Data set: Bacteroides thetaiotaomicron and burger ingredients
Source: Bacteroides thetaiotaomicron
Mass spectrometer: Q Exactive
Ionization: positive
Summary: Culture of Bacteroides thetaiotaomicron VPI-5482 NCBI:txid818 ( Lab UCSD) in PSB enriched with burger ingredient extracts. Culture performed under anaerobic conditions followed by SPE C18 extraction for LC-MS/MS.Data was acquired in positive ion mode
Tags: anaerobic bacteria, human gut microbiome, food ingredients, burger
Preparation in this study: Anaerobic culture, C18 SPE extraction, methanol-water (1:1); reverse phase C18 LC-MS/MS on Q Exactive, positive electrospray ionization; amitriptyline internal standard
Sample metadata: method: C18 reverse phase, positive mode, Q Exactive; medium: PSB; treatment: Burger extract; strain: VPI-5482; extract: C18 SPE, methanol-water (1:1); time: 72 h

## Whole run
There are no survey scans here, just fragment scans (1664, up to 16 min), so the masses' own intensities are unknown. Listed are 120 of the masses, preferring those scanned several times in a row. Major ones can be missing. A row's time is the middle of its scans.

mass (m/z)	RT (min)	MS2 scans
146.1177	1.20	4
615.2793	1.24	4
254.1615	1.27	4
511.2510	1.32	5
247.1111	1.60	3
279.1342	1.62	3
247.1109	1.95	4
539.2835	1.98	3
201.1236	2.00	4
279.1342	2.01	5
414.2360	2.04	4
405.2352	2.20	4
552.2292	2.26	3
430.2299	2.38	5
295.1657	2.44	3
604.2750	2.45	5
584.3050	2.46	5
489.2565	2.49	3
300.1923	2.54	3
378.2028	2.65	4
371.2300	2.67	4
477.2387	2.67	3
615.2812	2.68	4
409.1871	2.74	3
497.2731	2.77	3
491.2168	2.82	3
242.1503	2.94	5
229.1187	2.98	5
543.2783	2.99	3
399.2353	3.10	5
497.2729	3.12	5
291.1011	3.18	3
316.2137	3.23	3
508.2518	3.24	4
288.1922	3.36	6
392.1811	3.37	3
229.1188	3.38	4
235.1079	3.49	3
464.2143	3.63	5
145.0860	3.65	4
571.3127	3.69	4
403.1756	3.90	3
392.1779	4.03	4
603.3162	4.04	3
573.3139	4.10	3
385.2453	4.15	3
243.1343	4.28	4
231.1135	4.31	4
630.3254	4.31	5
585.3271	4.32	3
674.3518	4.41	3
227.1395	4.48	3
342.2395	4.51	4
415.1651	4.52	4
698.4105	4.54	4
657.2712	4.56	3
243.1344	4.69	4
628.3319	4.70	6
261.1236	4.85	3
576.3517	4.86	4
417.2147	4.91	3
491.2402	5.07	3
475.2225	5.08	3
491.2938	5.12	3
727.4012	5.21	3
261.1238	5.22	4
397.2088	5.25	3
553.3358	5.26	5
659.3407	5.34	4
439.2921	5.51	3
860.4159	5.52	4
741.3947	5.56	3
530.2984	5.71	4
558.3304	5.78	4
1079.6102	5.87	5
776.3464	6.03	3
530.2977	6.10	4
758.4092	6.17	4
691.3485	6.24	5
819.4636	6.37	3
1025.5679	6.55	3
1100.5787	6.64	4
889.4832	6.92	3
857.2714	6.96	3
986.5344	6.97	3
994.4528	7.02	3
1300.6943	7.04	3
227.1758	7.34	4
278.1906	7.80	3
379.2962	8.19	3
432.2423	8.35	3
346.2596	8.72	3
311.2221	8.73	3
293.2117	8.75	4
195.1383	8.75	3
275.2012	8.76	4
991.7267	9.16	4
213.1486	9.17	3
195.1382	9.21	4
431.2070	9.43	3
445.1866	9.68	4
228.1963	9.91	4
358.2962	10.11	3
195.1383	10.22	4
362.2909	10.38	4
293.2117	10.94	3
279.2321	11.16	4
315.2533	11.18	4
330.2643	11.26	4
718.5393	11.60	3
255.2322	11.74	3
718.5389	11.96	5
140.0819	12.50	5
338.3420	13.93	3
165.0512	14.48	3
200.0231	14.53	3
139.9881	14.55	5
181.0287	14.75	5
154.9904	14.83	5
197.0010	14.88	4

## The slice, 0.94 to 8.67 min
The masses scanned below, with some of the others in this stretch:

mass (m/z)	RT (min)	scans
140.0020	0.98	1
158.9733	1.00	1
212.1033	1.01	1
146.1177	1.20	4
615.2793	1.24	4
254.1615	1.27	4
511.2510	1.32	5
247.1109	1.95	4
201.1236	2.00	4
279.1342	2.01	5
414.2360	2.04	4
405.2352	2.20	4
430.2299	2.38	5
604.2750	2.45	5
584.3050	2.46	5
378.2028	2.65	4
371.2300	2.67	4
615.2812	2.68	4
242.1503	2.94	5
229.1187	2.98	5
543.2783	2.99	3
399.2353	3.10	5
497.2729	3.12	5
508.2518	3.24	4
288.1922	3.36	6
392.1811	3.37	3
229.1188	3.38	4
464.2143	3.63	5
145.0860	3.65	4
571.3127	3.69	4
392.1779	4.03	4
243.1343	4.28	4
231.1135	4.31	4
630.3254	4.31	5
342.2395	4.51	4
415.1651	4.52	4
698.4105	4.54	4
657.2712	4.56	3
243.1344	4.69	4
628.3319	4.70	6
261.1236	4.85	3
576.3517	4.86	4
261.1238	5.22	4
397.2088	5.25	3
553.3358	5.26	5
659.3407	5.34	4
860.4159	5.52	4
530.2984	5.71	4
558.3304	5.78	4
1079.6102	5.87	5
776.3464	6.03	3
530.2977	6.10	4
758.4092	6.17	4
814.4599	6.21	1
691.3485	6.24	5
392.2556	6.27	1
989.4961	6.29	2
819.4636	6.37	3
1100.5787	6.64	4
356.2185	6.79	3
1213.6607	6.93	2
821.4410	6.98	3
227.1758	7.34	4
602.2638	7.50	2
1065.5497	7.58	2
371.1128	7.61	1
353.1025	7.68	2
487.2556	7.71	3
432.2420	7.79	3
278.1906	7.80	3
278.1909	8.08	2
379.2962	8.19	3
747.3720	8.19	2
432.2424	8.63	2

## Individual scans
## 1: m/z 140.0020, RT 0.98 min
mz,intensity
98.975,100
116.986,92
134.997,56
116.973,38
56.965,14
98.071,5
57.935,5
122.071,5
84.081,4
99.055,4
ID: Likely inorganic or metal-containing ion.

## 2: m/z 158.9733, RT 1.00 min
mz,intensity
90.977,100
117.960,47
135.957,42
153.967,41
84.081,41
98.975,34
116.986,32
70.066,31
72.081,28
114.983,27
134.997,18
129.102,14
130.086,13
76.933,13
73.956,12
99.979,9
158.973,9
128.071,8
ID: Likely metal adduct ion.

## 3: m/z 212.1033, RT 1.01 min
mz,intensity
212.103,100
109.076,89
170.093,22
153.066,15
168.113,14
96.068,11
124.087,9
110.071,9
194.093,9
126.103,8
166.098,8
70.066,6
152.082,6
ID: Tentatively N-Acetyl-3-methylhistidine, CC(=O)NC(Cc1cncn1C)C(=O)O (C9H13N3O3, [M+H]+). Likely class: Carboxylic acids and derivatives.
Possible structures for C9H13N3O3 [M+H]+ (probability): N-Acetyl-3-methylhistidine, CC(=O)NC(Cc1cncn1C)C(=O)O, p=56%; N-Acetyl-1-methyl-histidine, CC(=O)NC(Cc1cn(C)cn1)C(=O)O, p=7%; not listed, p=37%
Annotated peaks: 212.103 C9H14N3O3+ precursor; 194.093 C9H12N3O2+ (loss of H2O); 170.093 C7H12N3O2+ (loss of C2H2O); 168.113 C8H14N3O+ (loss of CO2); 166.098 C8H12N3O+ (loss of CH2O2); 153.066 C7H9N2O2+ (loss of C2H5NO); 152.082 C7H10N3O+ (loss of C2H4O2); 126.103 C6H12N3+ (loss of C3H2O3); 124.087 C6H10N3+ (loss of C3H4O3); 110.071 C5H8N3+; 109.076 C6H9N2+; 70.066 C4H8N+

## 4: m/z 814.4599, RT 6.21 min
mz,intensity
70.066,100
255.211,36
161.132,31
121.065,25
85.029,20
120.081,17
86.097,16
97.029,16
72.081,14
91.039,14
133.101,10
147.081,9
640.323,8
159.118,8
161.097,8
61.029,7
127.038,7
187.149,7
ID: The ion is C41H68NO15+. This scan alone may not settle the call.
Annotated peaks: 255.211 C19H27+; 187.149 C14H19+; 161.132 C12H17+; 161.097 C11H13O+; 147.081 C10H11O+; 133.101 C10H13+; 127.038 C6H7O3+; 121.065 C8H9O+; 120.081 C8H10N+; 97.029 C5H5O2+; 91.039 C3H7O3+; 86.097 C5H12N+; 85.029 C4H5O2+; 72.081 C4H10N+; 70.066 C4H8N+; 61.029 C2H5O2+

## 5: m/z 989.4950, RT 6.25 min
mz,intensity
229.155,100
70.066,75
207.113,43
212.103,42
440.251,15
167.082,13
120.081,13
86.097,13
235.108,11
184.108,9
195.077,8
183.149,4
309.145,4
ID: Best ion formula, uncertain: C45H69N10O15+.
Annotated peaks: 235.108 C12H15N2O3+; 229.155 C11H21N2O3+; 212.103 C9H14N3O3+; 207.113 C11H15N2O2+; 195.077 C9H11N2O3+; 184.108 C8H14N3O2+; 167.082 C8H11N2O2+; 120.081 C8H10N+; 86.097 C5H12N+; 70.066 C4H8N+

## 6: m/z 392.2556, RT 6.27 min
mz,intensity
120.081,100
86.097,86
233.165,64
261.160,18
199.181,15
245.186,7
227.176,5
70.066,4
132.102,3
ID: Likely formula C21H33N3O4 ([M+H]+, ion C21H34N3O4+). Likely class: Polypeptides.
Possible structures for C21H33N3O4 [M+H]+ (probability): Leu-Leu-Phe, CC(C)CC(N)C(=O)NC(CC(C)C)C(=O)NC(Cc1ccccc1)C(=O)O, p=14%; Ile-Leu-Phe, CCC(C)C(N)C(=O)NC(CC(C)C)C(=O)NC(Cc1ccccc1)C(=O)O, p=5%; Ile-Ile-Phe, CCC(C)C(N)C(=O)NC(C(=O)NC(Cc1ccccc1)C(=O)O)C(C)CC, p=4%; Leu-Ile-Phe, CCC(C)C(NC(=O)C(N)CC(C)C)C(=O)NC(Cc1ccccc1)C(=O)O, p=3%; not listed, p=74%
Annotated peaks: 261.160 C15H21N2O2+; 245.186 C12H25N2O3+; 233.165 C14H21N2O+; 227.176 C12H23N2O2+; 199.181 C11H23N2O+; 120.081 C8H10N+; 86.097 C5H12N+

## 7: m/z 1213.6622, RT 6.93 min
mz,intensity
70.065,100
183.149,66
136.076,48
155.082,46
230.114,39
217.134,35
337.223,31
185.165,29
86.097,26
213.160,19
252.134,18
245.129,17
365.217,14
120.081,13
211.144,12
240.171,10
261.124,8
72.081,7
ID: Likely formula C61H88N12O14 ([M+H]+, ion C61H89N12O14+).
Possible structures for C61H88N12O14 [M+H]+ (probability): CCC(C)C(NC(=O)C1CCCN1C(=O)CNC(=O)C1CCCN1C(=O)C(Cc1ccccc1)NC(=O)C1CCCN1C(=O)C(Cc1ccc(O)cc1)NC(=O)C(NC(=O)C(N)CC(C)C)C(C)C)C(=O)N1CCCC1C(=O)NC(CC(N)=O)C(=O)O, p=49%; not listed, p=51%
Annotated peaks: 261.124 C14H17N2O3+; 252.134 C12H18N3O3+; 245.129 C14H17N2O2+; 240.171 C12H22N3O2+; 230.114 C9H16N3O4+; 217.134 C13H17N2O+; 213.160 C11H21N2O2+; 211.144 C11H19N2O2+; 185.165 C10H21N2O+; 183.149 C10H19N2O+; 155.082 C7H11N2O2+; 136.076 C8H10NO+; 120.081 C8H10N+; 86.097 C5H12N+; 72.081 C4H10N+; 70.065 C4H8N+

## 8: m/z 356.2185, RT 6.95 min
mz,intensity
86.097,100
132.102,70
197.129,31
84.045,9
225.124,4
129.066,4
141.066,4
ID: The ion is C17H30N3O5+.
Annotated peaks: 225.124 C11H17N2O3+; 197.129 C10H17N2O2+; 132.102 C6H14NO2+; 86.097 C5H12N+; 84.045 C4H6NO+

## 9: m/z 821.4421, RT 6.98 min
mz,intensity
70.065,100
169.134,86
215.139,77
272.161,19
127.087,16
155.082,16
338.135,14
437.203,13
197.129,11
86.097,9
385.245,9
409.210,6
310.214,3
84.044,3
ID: Likely formula C38H60N8O12 ([M+H]+, ion C38H61N8O12+). Likely class: Polypeptides.
Possible structures for C38H60N8O12 [M+H]+ (probability): CC(C)CC(NC(=O)C(NC(=O)C1CCCN1C(=O)C(CCC(=O)O)NC(=O)C1CCC(=O)N1)C(C)C)C(=O)NCC(=O)N1CCCC1C(=O)NC(C(=O)O)C(C)C (in silico), p=19%; not listed, p=81%
Annotated peaks: 338.135 C15H20N3O6+; 272.161 C12H22N3O4+; 215.139 C10H19N2O3+; 197.129 C10H17N2O2+; 169.134 C9H17N2O+; 155.082 C7H11N2O2+; 127.087 C6H11N2O+; 86.097 C5H12N+; 70.065 C4H8N+

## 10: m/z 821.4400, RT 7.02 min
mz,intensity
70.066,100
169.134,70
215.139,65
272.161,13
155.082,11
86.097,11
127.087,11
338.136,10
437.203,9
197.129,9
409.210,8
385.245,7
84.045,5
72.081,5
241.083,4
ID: Likely formula C38H60N8O12 ([M+H]+, ion C38H61N8O12+). Likely class: Polypeptides.
Possible structures for C38H60N8O12 [M+H]+ (probability): CC(C)CC(NC(=O)C(NC(=O)C1CCCN1C(=O)C(CCC(=O)O)NC(=O)C1CCC(=O)N1)C(C)C)C(=O)NCC(=O)N1CCCC1C(=O)NC(C(=O)O)C(C)C (in silico), p=19%; not listed, p=81%
Annotated peaks: 215.139 C10H19N2O3+; 197.129 C10H17N2O2+; 169.134 C9H17N2O+; 155.082 C7H11N2O2+; 127.087 C6H11N2O+; 86.097 C5H12N+; 84.045 C4H6NO+; 72.081 C4H10N+; 70.066 C4H8N+

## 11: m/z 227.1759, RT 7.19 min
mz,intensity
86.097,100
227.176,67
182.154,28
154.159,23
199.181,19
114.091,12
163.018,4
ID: The ion is C12H23N2O2+. Likely class: Carboxylic acids and derivatives.
Annotated peaks: 227.176 C12H23N2O2+ precursor; 199.181 C11H23N2O+ (loss of CO); 182.154 C11H20NO+ (loss of CH3NO); 154.159 C10H20N+ (loss of C2H3NO2); 114.091 C6H12NO+; 86.097 C5H12N+

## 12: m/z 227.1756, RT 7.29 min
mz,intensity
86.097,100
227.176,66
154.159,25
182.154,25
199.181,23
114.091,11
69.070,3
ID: The ion is C12H23N2O2+. Likely class: Carboxylic acids and derivatives.
Annotated peaks: 227.176 C12H23N2O2+ precursor; 199.181 C11H23N2O+ (loss of CO); 182.154 C11H20NO+ (loss of CH3NO); 154.159 C10H20N+ (loss of C2H3NO2); 114.091 C6H12NO+; 86.097 C5H12N+

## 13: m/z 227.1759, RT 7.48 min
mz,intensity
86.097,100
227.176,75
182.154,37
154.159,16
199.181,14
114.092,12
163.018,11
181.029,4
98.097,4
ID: The ion is C12H23N2O2+. Likely class: Carboxylic acids and derivatives.
Annotated peaks: 227.176 C12H23N2O2+ precursor; 199.181 C11H23N2O+ (loss of CO); 182.154 C11H20NO+ (loss of CH3NO); 154.159 C10H20N+ (loss of C2H3NO2); 114.092 C6H12NO+; 86.097 C5H12N+

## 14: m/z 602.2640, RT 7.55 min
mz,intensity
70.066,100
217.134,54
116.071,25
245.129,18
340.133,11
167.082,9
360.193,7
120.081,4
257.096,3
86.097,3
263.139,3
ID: Likely formula C29H39N5O7S ([M+H]+, ion C29H40N5O7S+). Likely class: Polypeptides.
Possible structures for C29H39N5O7S [M+H]+ (probability): CSCCC(NC(=O)C1CCC(=O)N1)C(=O)N1CCCC1C(=O)NC(Cc1ccccc1)C(=O)N1CCCC1C(=O)O (in silico), p=21%; not listed, p=79%
Annotated peaks: 340.133 C15H22N3O4S+; 245.129 C14H17N2O2+; 217.134 C13H17N2O+; 167.082 C8H11N2O2+; 116.071 C5H10NO2+; 70.066 C4H8N+

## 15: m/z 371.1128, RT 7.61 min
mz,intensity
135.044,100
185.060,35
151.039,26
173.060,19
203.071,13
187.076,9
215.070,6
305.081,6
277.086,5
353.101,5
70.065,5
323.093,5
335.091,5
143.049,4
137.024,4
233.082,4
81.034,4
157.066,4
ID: Tentatively Oc1c(C2OCC3C(c4ccc5c(c4)OCO5)OCC23)ccc2c1OCO2 or a related isomer (C20H18O7, [M+H]+). Likely class: Furanoid lignans.
Annotated peaks: 335.091 C20H15O5+ (loss of 2 H2O); 323.093 C19H15O5+ (loss of CH4O2); 305.081 C19H13O4+; 277.086 C18H13O3+ (loss of C2H6O4); 215.070 C13H11O3+; 203.071 C12H11O3+; 187.076 C12H11O2+; 185.060 C12H9O2+; 173.060 C11H9O2+; 151.039 C8H7O3+; 143.049 C10H7O+; 137.024 C7H5O3+; 135.044 C8H7O2+

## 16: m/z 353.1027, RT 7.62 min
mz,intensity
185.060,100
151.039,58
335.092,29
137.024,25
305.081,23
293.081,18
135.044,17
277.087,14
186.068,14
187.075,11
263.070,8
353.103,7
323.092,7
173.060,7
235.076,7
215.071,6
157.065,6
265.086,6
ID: Elutes with scan 15, and together they fit one molecule, C20H18O7, as [M+H]+ there and [M+H-H2O]+ here. The ion is then C20H17O6+.
Annotated peaks: 353.103 C20H17O6+ precursor; 335.092 C20H15O5+ (loss of H2O); 323.092 C19H15O5+ (loss of CH2O); 305.081 C19H13O4+ (loss of CH4O2); 293.081 C18H13O4+ (loss of C2H4O2); 277.087 C18H13O3+ (loss of C2H4O3); 265.086 C17H13O3+ (loss of C3H4O3); 263.070 C17H11O3+ (loss of C3H6O3); 235.076 C16H11O2+; 215.071 C13H11O3+; 187.075 C12H11O2+; 185.060 C12H9O2+; 173.060 C11H9O2+; 157.065 C11H9O+; 151.039 C8H7O3+; 135.044 C8H7O2+

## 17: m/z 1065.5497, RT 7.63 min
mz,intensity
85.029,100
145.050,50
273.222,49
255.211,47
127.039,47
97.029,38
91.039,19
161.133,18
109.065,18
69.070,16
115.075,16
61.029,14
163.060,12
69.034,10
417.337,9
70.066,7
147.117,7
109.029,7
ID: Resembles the [M+H]+ spectrum of Shatavarin I (CC(CCC1(O)OC2CC3C4CCC5CC(OC6OC(CO)C(OC7OC(C)C(O)C(O)C7O)C(O)C6OC6OC(CO)C(O)C(O)C6O)CCC5(C)C4CCC3(C)C2C1C)COC1OC(CO)C(O)C(O)C1O, m/z 1067.5633); the precursor differs by -H2. Ion C51H85O23+, neutral C51H84O23. Treat the relationship as a lead only.
Annotated peaks: 417.337 C27H45O3+; 273.222 C19H29O+; 255.211 C19H27+; 163.060 C6H11O5+; 161.133 C12H17+; 147.117 C11H15+; 145.050 C6H9O4+; 127.039 C6H7O3+; 115.075 C6H11O2+; 109.065 C7H9O+; 109.029 C6H5O2+; 97.029 C5H5O2+; 91.039 C3H7O3+; 85.029 C4H5O2+

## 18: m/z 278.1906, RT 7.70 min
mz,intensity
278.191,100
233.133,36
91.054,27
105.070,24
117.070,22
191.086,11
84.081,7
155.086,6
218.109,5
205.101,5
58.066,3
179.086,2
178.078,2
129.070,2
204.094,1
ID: Amitriptyline, C20H23N, [M+H]+, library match (level 2). SMILES CN(C)CCC=C1c2ccccc2CCc2ccccc21 A positional isomer or stereoisomer could give the same spectrum. (Benzenoids / Dibenzocycloheptenes).
Annotated peaks: 278.191 C20H24N+ precursor; 233.133 C18H17+ (loss of C2H7N); 218.109 C17H14+•; 205.101 C16H13+ (piece *C=C1c2ccccc2CCc2ccccc21); 191.086 C15H11+ (loss of C5H13N); 179.086 C14H11+ (loss of C6H13N); 155.086 C12H11+; 129.070 C10H9+; 117.070 C9H9+; 105.070 C8H9+; 91.054 C7H7+ benzyl/tropylium; 84.081 C5H10N+; 58.066 C3H8N+ dimethyliminium

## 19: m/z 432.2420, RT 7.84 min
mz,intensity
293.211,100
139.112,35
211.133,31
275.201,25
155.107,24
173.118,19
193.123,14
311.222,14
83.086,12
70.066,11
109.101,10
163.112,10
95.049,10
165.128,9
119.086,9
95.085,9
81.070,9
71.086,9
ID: Best ion formula, uncertain: C21H38NO6S+.
Annotated peaks: 311.222 C18H31O4+; 293.211 C18H29O3+; 275.201 C18H27O2+; 211.133 C12H19O3+; 193.123 C12H17O2+; 173.118 C9H17O3+; 165.128 C11H17O+; 163.112 C11H15O+; 155.107 C9H15O2+; 139.112 C9H15O+; 119.086 C9H11+; 109.101 C8H13+; 95.085 C7H11+; 95.049 C6H7O+; 83.086 C6H11+; 81.070 C6H9+; 71.086 C5H11+; 70.066 C4H8N+

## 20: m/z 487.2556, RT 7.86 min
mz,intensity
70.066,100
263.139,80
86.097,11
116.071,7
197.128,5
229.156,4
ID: The ion is C25H35N4O6+.
Annotated peaks: 263.139 C14H19N2O3+; 229.156 C11H21N2O3+; 197.128 C10H17N2O2+; 116.071 C5H10NO2+; 86.097 C5H12N+; 70.066 C4H8N+

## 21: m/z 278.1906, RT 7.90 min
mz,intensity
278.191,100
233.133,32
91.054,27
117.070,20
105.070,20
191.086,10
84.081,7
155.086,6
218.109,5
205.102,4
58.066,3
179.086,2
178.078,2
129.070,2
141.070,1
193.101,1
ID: Amitriptyline, C20H23N, [M+H]+, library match (level 2). SMILES CN(C)CCC=C1c2ccccc2CCc2ccccc21. Compound class: Benzenoids > Dibenzocycloheptenes.
Annotated peaks: 278.191 C20H24N+ precursor; 233.133 C18H17+ (loss of C2H7N); 218.109 C17H14+•; 205.102 C16H13+ (piece *C=C1c2ccccc2CCc2ccccc21); 193.101 C15H13+ (loss of C5H11N); 191.086 C15H11+ (loss of C5H13N); 179.086 C14H11+ (loss of C6H13N); 155.086 C12H11+; 141.070 C11H9+; 129.070 C10H9+; 117.070 C9H9+; 105.070 C8H9+; 91.054 C7H7+ benzyl/tropylium; 84.081 C5H10N+; 58.066 C3H8N+ dimethyliminium

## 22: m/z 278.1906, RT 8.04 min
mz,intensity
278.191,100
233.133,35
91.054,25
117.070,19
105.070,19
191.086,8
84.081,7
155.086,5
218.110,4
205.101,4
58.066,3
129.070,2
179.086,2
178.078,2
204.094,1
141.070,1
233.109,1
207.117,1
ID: C20H23N, seen as [M+H]+. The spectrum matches Amitriptyline, CN(C)CCC=C1c2ccccc2CCc2ccccc21 (MSI level 2). Class: Benzenoids / Dibenzocycloheptenes.
Annotated peaks: 278.191 C20H24N+ precursor; 233.133 C18H17+ (loss of C2H7N); 218.110 C17H14+•; 207.117 C16H15+ (piece *C=C1c2ccccc2CCc2ccccc21); 205.101 C16H13+ (piece *C=C1c2ccccc2CCc2ccccc21); 191.086 C15H11+ (loss of C5H13N); 179.086 C14H11+ (loss of C6H13N); 155.086 C12H11+; 141.070 C11H9+; 129.070 C10H9+; 117.070 C9H9+; 105.070 C8H9+; 91.054 C7H7+ benzyl/tropylium; 84.081 C5H10N+; 58.066 C3H8N+ dimethyliminium

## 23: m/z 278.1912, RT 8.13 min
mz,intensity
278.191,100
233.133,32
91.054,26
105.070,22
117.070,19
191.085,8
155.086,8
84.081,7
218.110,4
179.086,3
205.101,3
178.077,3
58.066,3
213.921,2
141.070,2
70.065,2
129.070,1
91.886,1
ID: [M+H]+ of Amitriptyline (C20H23N); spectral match. CN(C)CCC=C1c2ccccc2CCc2ccccc21. Compound class: Benzenoids > Dibenzocycloheptenes.
Annotated peaks: 278.191 C20H24N+ precursor; 233.133 C18H17+ (loss of C2H7N); 218.110 C17H14+•; 205.101 C16H13+ (piece *C=C1c2ccccc2CCc2ccccc21); 191.085 C15H11+ (loss of C5H13N); 179.086 C14H11+ (loss of C6H13N); 155.086 C12H11+; 129.070 C10H9+; 117.070 C9H9+; 105.070 C8H9+; 91.054 C7H7+ benzyl/tropylium; 84.081 C5H10N+; 58.066 C3H8N+ dimethyliminium

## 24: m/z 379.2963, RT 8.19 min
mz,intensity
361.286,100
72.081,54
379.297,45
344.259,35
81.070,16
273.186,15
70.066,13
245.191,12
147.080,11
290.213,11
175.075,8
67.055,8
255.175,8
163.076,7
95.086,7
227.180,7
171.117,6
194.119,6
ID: Likely formula C22H38N2O3 ([M+H]+, ion C22H39N2O3+).
Annotated peaks: 379.297 C22H39N2O3+ precursor; 361.286 C22H37N2O2+ (loss of H2O); 344.259 C22H34NO2+ (loss of H2O + NH3); 290.213 C18H28NO2+ (loss of C4H11NO); 245.191 C17H25O+; 194.119 C11H16NO2+; 175.075 C11H11O2+; 171.117 C13H15+; 163.076 C10H11O2+; 147.080 C10H11O+; 95.086 C7H11+; 81.070 C6H9+; 72.081 C4H10N+; 70.066 C4H8N+; 67.055 C5H7+

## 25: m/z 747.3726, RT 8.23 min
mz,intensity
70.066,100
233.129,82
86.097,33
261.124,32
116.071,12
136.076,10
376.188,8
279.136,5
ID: The ion is C39H51N6O9+. Likely class: Polypeptides.
Annotated peaks: 279.136 C15H15N6+; 261.124 C14H17N2O3+; 233.129 C13H17N2O2+; 136.076 C8H10NO+; 116.071 C5H10NO2+; 86.097 C5H12N+; 70.066 C4H8N+

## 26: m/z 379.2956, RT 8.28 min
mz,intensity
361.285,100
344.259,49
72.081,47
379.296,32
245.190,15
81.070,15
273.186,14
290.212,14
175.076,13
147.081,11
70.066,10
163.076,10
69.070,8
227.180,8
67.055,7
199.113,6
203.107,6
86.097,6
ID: Likely formula C22H38N2O3 ([M+H]+, ion C22H39N2O3+).
Annotated peaks: 379.296 C22H39N2O3+ precursor; 361.285 C22H37N2O2+ (loss of H2O); 344.259 C22H34NO2+ (loss of H2O + NH3); 290.212 C18H28NO2+ (loss of C4H11NO); 245.190 C17H25O+; 203.107 C13H15O2+; 199.113 C14H15O+; 175.076 C11H11O2+; 163.076 C10H11O2+; 147.081 C10H11O+; 86.097 C5H12N+; 81.070 C6H9+; 72.081 C4H10N+; 70.066 C4H8N+; 69.070 C5H9+; 67.055 C5H7+

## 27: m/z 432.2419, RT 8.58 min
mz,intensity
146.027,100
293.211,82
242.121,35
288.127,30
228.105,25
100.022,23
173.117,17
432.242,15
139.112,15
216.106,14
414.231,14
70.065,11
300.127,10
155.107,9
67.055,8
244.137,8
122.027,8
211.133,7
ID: Best ion formula, uncertain: C21H38NO6S+. Another ion of the same compound would help confirm this.
Annotated peaks: 432.242 C21H38NO6S+ precursor; 414.231 C21H36NO5S+ (loss of H2O); 300.127 C14H22NO4S+; 293.211 C18H29O3+; 288.127 C13H22NO4S+; 244.137 C12H22NO2S+; 242.121 C12H20NO2S+; 228.105 C11H18NO2S+; 216.106 C10H18NO2S+; 211.133 C12H19O3+; 173.117 C9H17O3+; 155.107 C9H15O2+; 146.027 C5H8NO2S+; 139.112 C9H15O+; 122.027 C3H8NO2S+; 100.022 C4H6NS+; 70.065 C4H8N+; 67.055 C5H7+

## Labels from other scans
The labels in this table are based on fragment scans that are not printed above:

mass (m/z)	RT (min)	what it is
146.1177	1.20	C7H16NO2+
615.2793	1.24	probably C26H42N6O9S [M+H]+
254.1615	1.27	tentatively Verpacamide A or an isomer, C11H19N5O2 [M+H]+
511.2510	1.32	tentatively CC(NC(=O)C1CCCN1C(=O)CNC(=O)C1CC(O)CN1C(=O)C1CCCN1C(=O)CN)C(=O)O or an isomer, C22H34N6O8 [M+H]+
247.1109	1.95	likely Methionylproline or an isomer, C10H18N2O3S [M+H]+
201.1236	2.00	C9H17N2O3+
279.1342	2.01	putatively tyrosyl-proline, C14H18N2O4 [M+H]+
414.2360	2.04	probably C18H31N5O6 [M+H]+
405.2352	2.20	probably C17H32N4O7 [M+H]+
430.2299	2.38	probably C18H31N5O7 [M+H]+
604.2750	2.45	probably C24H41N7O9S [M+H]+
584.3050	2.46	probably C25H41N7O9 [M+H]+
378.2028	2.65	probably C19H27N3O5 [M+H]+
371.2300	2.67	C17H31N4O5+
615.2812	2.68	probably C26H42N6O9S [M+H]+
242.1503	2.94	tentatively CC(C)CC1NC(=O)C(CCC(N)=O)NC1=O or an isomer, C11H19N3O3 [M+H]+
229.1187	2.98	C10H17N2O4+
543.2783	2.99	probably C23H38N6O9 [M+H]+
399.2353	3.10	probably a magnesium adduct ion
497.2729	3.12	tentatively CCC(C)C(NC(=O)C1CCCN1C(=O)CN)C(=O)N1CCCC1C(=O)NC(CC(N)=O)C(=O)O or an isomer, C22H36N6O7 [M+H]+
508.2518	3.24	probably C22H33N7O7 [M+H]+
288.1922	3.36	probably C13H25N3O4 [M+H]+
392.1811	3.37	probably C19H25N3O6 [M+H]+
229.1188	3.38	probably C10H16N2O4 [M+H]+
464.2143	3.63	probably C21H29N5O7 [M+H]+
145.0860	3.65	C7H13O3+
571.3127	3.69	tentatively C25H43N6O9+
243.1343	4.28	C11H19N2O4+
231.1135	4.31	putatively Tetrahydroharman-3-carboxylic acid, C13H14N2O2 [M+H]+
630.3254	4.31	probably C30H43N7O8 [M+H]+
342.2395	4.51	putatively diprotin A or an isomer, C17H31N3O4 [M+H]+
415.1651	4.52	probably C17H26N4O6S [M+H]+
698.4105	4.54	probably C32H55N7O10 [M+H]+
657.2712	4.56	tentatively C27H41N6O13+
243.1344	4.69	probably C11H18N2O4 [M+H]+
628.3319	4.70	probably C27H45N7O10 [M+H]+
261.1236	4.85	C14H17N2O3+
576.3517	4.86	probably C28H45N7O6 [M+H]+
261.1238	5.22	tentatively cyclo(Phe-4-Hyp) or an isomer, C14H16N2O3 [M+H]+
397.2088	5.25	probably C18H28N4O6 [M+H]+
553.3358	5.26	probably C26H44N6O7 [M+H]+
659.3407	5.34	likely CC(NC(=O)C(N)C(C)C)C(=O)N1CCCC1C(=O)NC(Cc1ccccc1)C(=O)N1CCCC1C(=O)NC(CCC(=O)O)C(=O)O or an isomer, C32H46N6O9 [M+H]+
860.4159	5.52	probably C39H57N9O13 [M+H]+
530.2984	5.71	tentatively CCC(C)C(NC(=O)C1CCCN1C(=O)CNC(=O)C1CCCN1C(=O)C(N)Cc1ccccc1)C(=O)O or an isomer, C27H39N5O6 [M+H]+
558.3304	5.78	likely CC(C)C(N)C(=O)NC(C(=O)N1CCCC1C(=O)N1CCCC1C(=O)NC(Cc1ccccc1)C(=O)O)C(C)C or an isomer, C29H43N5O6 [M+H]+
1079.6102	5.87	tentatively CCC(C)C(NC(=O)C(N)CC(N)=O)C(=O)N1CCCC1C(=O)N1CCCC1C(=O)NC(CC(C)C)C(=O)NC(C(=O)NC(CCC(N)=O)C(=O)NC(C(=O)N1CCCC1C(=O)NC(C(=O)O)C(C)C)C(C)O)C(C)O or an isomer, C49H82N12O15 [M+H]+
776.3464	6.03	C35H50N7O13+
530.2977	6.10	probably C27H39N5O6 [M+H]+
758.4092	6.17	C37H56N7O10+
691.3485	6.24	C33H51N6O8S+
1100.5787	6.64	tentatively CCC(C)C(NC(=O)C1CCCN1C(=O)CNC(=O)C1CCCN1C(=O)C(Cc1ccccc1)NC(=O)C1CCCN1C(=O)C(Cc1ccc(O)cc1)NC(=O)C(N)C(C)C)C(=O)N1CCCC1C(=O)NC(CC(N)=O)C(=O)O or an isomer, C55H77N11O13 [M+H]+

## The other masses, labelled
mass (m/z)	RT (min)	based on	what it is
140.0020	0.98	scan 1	probably an inorganic or metal-containing ion
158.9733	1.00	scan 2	probably a metal adduct ion
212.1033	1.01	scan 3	tentatively N-Acetyl-3-methylhistidine, C9H13N3O3 [M+H]+
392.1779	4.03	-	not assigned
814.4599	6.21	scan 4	probably C41H68NO15+
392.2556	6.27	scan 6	probably C21H33N3O4 [M+H]+
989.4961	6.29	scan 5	tentatively C45H69N10O15+
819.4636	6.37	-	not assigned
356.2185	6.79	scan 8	C17H30N3O5+
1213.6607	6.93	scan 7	probably C61H88N12O14 [M+H]+
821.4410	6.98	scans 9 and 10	probably C38H60N8O12 [M+H]+
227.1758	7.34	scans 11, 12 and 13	C12H23N2O2+
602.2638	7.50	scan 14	probably C29H39N5O7S [M+H]+
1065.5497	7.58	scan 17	probably C51H84O23 [M+H]+
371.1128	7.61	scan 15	tentatively Oc1c(C2OCC3C(c4ccc5c(c4)OCO5)OCC23)ccc2c1OCO2 or an isomer, C20H18O7 [M+H]+
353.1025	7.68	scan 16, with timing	probably [M+H-H2O]+ of the molecule that gives 371.1128 (C20H18O7)
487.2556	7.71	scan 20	C25H35N4O6+
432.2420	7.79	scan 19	tentatively C21H38NO6S+
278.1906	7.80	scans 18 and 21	putatively Amitriptyline, C20H23N [M+H]+
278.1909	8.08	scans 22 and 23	putatively Amitriptyline, C20H23N [M+H]+
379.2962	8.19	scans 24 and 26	probably C22H38N2O3 [M+H]+
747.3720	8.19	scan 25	C39H51N6O9+
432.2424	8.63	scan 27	tentatively C21H38NO6S+

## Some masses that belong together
- At 7.61 min, 2 masses probably come from one molecule, tentatively Oc1c(C2OCC3C(c4ccc5c(c4)OCO5)OCC23)ccc2c1OCO2 or an isomer (C20H18O7): 371.1128 [M+H]+ and 353.1025 [M+H-H2O]+.